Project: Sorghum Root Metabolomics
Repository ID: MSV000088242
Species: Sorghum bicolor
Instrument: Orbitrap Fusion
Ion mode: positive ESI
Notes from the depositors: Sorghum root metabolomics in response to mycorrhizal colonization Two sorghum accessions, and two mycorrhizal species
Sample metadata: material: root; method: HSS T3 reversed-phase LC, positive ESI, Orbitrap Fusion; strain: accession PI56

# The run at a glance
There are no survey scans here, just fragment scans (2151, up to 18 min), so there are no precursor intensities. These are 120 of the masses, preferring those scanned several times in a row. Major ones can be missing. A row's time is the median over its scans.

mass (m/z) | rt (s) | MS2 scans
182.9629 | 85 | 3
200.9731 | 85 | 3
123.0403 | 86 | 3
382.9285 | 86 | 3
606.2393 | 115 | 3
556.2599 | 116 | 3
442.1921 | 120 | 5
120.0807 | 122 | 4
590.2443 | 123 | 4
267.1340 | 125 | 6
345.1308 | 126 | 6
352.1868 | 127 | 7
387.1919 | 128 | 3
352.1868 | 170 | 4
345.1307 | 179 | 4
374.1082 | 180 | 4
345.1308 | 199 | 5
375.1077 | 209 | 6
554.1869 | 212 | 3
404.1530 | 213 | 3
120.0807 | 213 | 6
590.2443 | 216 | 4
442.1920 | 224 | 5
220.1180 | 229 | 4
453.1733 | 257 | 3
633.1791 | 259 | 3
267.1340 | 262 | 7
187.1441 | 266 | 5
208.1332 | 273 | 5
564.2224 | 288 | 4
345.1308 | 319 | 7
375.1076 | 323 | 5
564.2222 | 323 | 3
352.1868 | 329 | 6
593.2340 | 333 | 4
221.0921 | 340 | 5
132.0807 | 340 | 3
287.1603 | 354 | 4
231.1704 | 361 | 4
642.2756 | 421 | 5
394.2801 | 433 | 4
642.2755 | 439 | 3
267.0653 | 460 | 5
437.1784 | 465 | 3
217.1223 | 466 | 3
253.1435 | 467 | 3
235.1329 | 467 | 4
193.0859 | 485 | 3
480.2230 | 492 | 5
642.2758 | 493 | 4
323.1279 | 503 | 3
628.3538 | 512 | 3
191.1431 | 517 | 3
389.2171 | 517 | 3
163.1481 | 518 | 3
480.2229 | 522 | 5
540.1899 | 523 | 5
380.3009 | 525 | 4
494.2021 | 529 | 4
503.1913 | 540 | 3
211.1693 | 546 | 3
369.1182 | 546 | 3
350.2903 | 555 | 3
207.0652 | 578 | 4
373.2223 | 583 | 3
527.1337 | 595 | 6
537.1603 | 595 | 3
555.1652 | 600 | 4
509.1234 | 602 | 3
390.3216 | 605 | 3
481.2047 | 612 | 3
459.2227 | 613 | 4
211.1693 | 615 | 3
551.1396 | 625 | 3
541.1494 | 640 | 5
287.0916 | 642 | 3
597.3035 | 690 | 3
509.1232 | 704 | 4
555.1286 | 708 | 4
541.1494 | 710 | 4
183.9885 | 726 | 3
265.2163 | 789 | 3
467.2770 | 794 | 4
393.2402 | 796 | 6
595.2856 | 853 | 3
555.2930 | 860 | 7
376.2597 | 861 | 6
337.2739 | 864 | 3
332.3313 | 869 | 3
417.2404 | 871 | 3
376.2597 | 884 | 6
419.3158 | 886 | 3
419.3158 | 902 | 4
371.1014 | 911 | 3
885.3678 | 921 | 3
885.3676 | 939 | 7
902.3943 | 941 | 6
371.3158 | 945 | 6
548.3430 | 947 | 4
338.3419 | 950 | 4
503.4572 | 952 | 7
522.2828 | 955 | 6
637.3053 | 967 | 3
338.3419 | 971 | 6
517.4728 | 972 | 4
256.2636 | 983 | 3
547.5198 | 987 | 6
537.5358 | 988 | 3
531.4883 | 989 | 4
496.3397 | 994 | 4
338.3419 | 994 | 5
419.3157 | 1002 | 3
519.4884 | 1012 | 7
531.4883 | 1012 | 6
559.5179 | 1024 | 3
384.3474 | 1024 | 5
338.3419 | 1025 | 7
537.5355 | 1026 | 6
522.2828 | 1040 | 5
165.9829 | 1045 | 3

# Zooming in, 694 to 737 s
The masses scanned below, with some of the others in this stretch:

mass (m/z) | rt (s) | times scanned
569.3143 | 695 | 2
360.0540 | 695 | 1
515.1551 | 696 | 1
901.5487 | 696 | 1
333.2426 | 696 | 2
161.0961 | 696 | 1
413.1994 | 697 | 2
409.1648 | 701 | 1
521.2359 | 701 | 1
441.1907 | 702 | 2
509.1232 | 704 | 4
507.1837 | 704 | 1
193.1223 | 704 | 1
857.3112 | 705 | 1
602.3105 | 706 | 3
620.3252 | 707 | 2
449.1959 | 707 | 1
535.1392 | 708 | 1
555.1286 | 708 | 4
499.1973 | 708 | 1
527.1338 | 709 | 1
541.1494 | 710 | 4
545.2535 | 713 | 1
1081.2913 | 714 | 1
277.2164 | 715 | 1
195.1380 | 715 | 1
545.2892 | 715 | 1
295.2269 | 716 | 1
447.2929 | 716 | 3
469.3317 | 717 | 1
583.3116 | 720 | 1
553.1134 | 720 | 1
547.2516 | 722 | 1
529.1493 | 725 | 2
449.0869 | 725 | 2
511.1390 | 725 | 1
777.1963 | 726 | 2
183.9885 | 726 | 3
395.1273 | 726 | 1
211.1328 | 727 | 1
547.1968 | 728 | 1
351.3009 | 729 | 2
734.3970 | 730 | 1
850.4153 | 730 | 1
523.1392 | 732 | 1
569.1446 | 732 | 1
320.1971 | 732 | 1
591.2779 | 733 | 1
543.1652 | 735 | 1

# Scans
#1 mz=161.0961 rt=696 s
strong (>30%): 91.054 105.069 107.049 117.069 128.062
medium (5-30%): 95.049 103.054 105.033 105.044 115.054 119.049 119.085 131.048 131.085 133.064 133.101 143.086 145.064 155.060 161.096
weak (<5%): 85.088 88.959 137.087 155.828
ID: The ion is C11H13O+. (p = 1.00).
Fragment ions:
m/z 91.054 C7H7+ (C4H6O lost)
m/z 95.049 C6H7O+ (C5H6 lost)
m/z 103.054 C8H7+ (C3H6O lost)
m/z 105.033 C7H5O+ (C4H8 lost)
m/z 105.069 C8H9+ (C3H4O lost)
m/z 107.049 C7H7O+ (C4H6 lost)
m/z 115.054 C9H7+ (C2H6O lost)
m/z 117.069 C9H9+ (C2H4O lost)
m/z 119.049 C8H7O+ (C3H6 lost)
m/z 119.085 C9H11+ (C2H2O lost)
m/z 128.062 C10H8+•
m/z 131.048 C9H7O+ (C2H6 lost)
m/z 131.085 C10H11+ (CH2O lost)
m/z 133.064 C9H9O+ (C2H4 lost)
m/z 133.101 C10H13+ (CO lost)
m/z 143.086 C11H11+ (H2O lost)
m/z 145.064 C10H9O+ (CH4 lost)
m/z 161.096 precursor

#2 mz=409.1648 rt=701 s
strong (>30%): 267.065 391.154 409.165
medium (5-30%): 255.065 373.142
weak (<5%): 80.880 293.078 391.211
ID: The ion is C24H25O6+. (p = 0.99).
Fragment ions:
m/z 255.065 C15H11O4+
m/z 267.065 C16H11O4+
m/z 373.142 C24H21O4+ (2 H2O lost)
m/z 391.154 C24H23O5+ (H2O lost)
m/z 409.165 precursor

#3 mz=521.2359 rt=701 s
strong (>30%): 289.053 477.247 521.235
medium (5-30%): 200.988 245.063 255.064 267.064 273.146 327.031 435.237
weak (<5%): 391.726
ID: Likely formula C25H38O10 ([M+Na]+, ion C25H38NaO10+). (p = 0.96).
Fragment ions:
m/z 245.063 C8H14NaO7+
m/z 255.064 C15H11O4+
m/z 267.064 C16H11O4+
m/z 289.053 C9H14NaO9+
m/z 327.031 C11H12NaO10+
m/z 435.237 C24H35O7+ (CH3NaO3 lost)
m/z 521.235 precursor

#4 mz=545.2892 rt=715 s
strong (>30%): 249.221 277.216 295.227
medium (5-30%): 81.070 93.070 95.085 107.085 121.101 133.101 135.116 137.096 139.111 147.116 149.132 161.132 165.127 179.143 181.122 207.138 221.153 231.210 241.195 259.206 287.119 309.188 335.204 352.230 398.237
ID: Best ion formula, uncertain: C26H45N2O8S+. (p = 0.56).
Fragment ions:
m/z 81.070 C6H9+
m/z 93.070 C7H9+
m/z 95.085 C7H11+
m/z 107.085 C8H11+
m/z 121.101 C9H13+
m/z 133.101 C10H13+
m/z 135.116 C10H15+
m/z 137.096 C9H13O+
m/z 139.111 C9H15O+
m/z 147.116 C11H15+
m/z 149.132 C11H17+
m/z 161.132 C12H17+
m/z 165.127 C11H17O+
m/z 179.143 C12H19O+
m/z 181.122 C11H17O2+
m/z 207.138 C13H19O2+
m/z 221.153 C14H21O2+
m/z 231.210 C17H27+
m/z 241.195 C18H25+
m/z 249.221 C17H29O+
m/z 259.206 C18H27O+
m/z 277.216 C18H29O2+
m/z 295.227 C18H31O3+
m/z 352.230 C20H34NO2S+
m/z 398.237 C24H34N2OS+•

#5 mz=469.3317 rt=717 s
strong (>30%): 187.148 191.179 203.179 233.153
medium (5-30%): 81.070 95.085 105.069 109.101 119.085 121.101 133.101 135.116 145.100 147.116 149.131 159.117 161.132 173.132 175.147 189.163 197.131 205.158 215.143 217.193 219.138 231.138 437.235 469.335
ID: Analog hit: 3-O-acetyl-11-hydroxy-beta-boswellic acid | CC(=O)OC1CCC2(C)C(CCC3(C)C2C(O)C=C2C4C(C)C(C)CCC4(C)CCC23C)C1(C)C(=O)O | [M+H-H2O]+ | delta -28.0313 | -C2H4. That gives C30H45O4+. The formula is firmer than the structure.
Fragment ions:
m/z 81.070 C6H9+
m/z 95.085 C7H11+
m/z 105.069 C8H9+
m/z 109.101 C8H13+
m/z 119.085 C9H11+
m/z 121.101 C9H13+
m/z 133.101 C10H13+
m/z 135.116 C10H15+
m/z 145.100 C11H13+
m/z 147.116 C11H15+
m/z 149.131 C11H17+
m/z 159.117 C12H15+
m/z 161.132 C12H17+
m/z 173.132 C13H17+
m/z 175.147 C13H19+
m/z 187.148 C14H19+
m/z 189.163 C14H21+
m/z 191.179 C14H23+
m/z 203.179 C15H23+
m/z 219.138 C14H19O2+
m/z 231.138 C15H19O2+
m/z 233.153 C15H21O2+
m/z 469.335 precursor

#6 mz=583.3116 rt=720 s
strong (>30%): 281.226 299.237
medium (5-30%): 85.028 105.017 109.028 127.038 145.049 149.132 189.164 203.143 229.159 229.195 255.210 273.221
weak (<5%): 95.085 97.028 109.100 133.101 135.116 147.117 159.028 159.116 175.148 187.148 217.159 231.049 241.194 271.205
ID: The ion is C30H47O11+. (p = 0.99). Class: Steroids and steroid derivatives.
Fragment ions:
m/z 85.028 C4H5O2+
m/z 95.085 C7H11+
m/z 97.028 C5H5O2+
m/z 105.017 C3H5O4+
m/z 109.028 C6H5O2+
m/z 127.038 C6H7O3+
m/z 145.049 C6H9O4+
m/z 149.132 C11H17+
m/z 175.148 C13H19+
m/z 189.164 C14H21+
m/z 203.143 C14H19O+
m/z 229.159 C16H21O+
m/z 229.195 C17H25+
m/z 231.049 C9H11O7+
m/z 241.194 C18H25+
m/z 255.210 C19H27+
m/z 273.221 C19H29O+
m/z 281.226 C21H29+
m/z 299.237 C21H31O+

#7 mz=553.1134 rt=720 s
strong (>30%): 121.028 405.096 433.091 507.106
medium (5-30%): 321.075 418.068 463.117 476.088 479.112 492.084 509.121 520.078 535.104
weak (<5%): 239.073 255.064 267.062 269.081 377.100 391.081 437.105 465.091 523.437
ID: Likely formula C31H20O10 ([M+H]+, ion C31H21O10+). (p = 0.86).
Fragment ions:
m/z 121.028 C7H5O2+
m/z 321.075 C19H13O5+
m/z 405.096 C23H17O7+
m/z 418.068 C23H14O8+•
m/z 433.091 C24H17O8+
m/z 463.117 C29H19O6+ (C2H2O4 lost)
m/z 479.112 C29H19O7+ (C2H2O3 lost)
m/z 507.106 C30H19O8+ (CH2O2 lost)
m/z 509.121 C30H21O8+ (CO2 lost)
m/z 520.078 C30H16O9+•

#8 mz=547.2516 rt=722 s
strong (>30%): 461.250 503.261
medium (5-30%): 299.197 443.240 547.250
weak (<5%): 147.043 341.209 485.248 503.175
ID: Likely formula C27H40O10 ([M+Na]+, ion C27H40NaO10+). (p = 0.98).
Fragment ions:
m/z 299.197 C18H28NaO2+
m/z 443.240 C24H36NaO6+
m/z 461.250 C24H38NaO7+ (C3H2O3 lost)
m/z 503.261 C26H40NaO8+ (CO2 lost)
m/z 547.250 precursor

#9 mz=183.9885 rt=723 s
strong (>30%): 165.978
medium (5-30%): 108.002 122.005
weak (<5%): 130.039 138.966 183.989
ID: [M+H]+ of C7H5NOS2; best candidate, uncertain: 2-hydroxysulfanyl-1,3-benzothiazole, OSc1nc2ccccc2s1. (p = 0.58).
Fragment ions:
m/z 108.002 C6H4S+•
m/z 122.005 C6H4NS+ (CH2OS lost)
m/z 165.978 C7H4NS2+ (H2O lost)
m/z 183.989 precursor
Ranked candidates for C7H5NOS2 [M+H]+:
2-hydroxysulfanyl-1,3-benzothiazole, OSc1nc2ccccc2s1 (0.58)
none of these (0.42)

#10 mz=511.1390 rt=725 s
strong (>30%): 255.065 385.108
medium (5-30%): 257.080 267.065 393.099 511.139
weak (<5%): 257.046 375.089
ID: Best ion formula, uncertain: C30H23O8+. (p = 0.64).
Fragment ions:
m/z 255.065 C15H11O4+
m/z 257.080 C15H13O4+
m/z 267.065 C16H11O4+
m/z 511.139 precursor

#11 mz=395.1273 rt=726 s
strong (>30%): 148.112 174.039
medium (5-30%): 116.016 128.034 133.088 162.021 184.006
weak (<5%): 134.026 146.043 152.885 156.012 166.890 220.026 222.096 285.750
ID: Candidate ion formulas, none certain: C18H23N2O6S+, score 0.66. The first would be C18H22N2O6S as [M+H]+. If C18H23N2O6S+: assigned ions: 184.006 C7H6NO3S+, 174.039 C6H8NO5+, 162.021 C5H8NO3S+, 148.112 C10H14N+, 128.034 C5H6NO3+, 116.016 C4H6NOS+. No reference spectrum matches.

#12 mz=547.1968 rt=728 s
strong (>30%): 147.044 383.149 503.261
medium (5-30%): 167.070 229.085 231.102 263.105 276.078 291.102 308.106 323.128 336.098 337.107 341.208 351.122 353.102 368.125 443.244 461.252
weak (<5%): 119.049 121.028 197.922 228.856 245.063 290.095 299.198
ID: Best ion formula, uncertain: C31H31O9+. (p = 0.74).
Fragment ions:
m/z 119.049 C8H7O+
m/z 121.028 C7H5O2+
m/z 147.044 C9H7O2+
m/z 167.070 C9H11O3+
m/z 229.085 C14H13O3+
m/z 231.102 C14H15O3+
m/z 263.105 C18H15O2+
m/z 337.107 C20H17O5+
m/z 351.122 C21H19O5+
m/z 368.125 C21H20O6+•

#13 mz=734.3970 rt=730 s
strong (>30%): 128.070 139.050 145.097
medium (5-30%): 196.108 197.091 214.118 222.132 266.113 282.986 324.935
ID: Low-mass fragments fit 145.097 C6H13N2O2+, 139.050 C6H7N2O2+, 128.070 C6H10NO2+. No confident formula. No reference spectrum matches.

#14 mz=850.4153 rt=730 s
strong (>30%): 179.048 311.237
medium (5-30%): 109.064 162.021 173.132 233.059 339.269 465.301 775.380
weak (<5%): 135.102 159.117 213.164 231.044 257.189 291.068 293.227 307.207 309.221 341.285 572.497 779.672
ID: Low-mass fragments fit 173.132 C13H17+, 109.064 C7H9O+. No confident formula. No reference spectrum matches.

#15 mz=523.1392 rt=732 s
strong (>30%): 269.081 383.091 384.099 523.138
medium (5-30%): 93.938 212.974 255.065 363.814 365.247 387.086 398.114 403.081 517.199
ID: Best ion formula, uncertain: C31H23O8+. (p = 0.62).
Fragment ions:
m/z 255.065 C15H11O4+
m/z 269.081 C16H13O4+
m/z 383.091 C24H15O5+
m/z 384.099 C24H16O5+•
m/z 398.114 C25H18O5+•
m/z 523.138 precursor

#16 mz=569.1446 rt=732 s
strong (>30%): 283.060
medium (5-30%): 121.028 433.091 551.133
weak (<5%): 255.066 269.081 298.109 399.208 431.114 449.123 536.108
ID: Likely formula C32H24O10 ([M+H]+, ion C32H25O10+). (p = 0.86).
Fragment ions:
m/z 121.028 C7H5O2+
m/z 283.060 C16H11O5+
m/z 433.091 C24H17O8+
m/z 551.133 C32H23O9+ (H2O lost)

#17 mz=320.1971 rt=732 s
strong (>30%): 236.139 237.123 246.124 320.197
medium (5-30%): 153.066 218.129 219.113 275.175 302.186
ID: Likely formula C17H25N3O3 ([M+H]+, ion C17H26N3O3+). (p = 0.87).
Fragment ions:
m/z 153.066 C7H9N2O2+
m/z 218.129 C12H16N3O+
m/z 219.113 C12H15N2O2+
m/z 236.139 C12H18N3O2+ (C5H8O lost)
m/z 237.123 C12H17N2O3+ (C5H9N lost)
m/z 246.124 C13H16N3O2+ (C4H10O lost)
m/z 275.175 C16H23N2O2+ (CH3NO lost)
m/z 320.197 precursor

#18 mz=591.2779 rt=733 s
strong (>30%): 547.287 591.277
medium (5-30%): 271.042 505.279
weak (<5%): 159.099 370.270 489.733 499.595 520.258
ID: Likely formula C29H44O11 ([M+Na]+, ion C29H44NaO11+). (p = 0.85).
Fragment ions:
m/z 271.042 C9H12NaO8+
m/z 505.279 C28H41O8+ (CH3NaO3 lost)
m/z 547.287 C28H44NaO9+ (CO2 lost)
m/z 591.277 precursor

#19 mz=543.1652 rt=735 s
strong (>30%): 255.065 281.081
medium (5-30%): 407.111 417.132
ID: Candidate ion formulas, none certain: C31H27O9+, score 0.89. The first would be C31H26O9 as [M+H]+. If C31H27O9+: fragments: 417.132 C25H21O6+, 407.111 C23H19O7+, 281.081 C17H13O4+, 255.065 C15H11O4+. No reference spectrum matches.

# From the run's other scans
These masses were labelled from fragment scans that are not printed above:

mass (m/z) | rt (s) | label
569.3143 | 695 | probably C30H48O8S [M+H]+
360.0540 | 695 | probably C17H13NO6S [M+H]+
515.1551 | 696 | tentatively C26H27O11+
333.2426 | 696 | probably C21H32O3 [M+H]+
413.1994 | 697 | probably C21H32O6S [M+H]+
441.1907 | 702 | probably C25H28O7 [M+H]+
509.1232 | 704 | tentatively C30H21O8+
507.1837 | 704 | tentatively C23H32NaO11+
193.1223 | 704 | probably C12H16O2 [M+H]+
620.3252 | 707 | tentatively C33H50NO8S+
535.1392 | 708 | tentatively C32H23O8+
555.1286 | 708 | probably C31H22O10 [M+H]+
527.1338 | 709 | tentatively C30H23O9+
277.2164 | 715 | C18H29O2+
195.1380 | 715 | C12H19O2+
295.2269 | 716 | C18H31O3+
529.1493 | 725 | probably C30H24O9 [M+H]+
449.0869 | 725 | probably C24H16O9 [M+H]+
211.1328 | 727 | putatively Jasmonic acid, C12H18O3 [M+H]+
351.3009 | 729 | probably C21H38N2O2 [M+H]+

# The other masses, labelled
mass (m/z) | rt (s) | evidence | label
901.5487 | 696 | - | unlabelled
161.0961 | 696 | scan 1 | C11H13O+
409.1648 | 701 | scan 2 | C24H25O6+
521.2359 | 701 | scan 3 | probably C25H38O10 [M+Na]+
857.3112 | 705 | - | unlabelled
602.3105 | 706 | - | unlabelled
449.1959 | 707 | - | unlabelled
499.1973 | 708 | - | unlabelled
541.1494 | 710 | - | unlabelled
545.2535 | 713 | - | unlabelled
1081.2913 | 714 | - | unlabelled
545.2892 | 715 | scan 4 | tentatively C26H45N2O8S+
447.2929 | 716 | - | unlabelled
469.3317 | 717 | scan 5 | C30H45O4+
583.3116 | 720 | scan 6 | C30H47O11+
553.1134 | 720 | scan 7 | probably C31H20O10 [M+H]+
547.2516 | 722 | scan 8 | probably C27H40O10 [M+Na]+
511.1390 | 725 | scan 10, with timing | probably [M+H-H2O]+ of the molecule that gives 529.1493 (C30H24O9)
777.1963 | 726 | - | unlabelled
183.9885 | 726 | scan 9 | tentatively 2-hydroxysulfanyl-1,3-benzothiazole, C7H5NOS2 [M+H]+, usually a lab contaminant
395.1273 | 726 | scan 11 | unlabelled
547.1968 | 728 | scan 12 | tentatively C31H31O9+
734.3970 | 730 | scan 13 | unlabelled
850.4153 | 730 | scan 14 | unlabelled
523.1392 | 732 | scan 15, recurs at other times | tentatively C31H23O8+ (perhaps background, or a peak's tail)
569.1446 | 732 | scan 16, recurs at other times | probably C32H24O10 [M+H]+ (perhaps background, or a peak's tail)
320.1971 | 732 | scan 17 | probably C17H25N3O3 [M+H]+
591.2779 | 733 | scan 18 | probably C29H44O11 [M+Na]+
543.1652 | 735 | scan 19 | unlabelled

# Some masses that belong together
- At 725 s, 2 masses probably come from one molecule, C30H24O9: 529.1493 [M+H]+ and 511.1390 [M+H-H2O]+.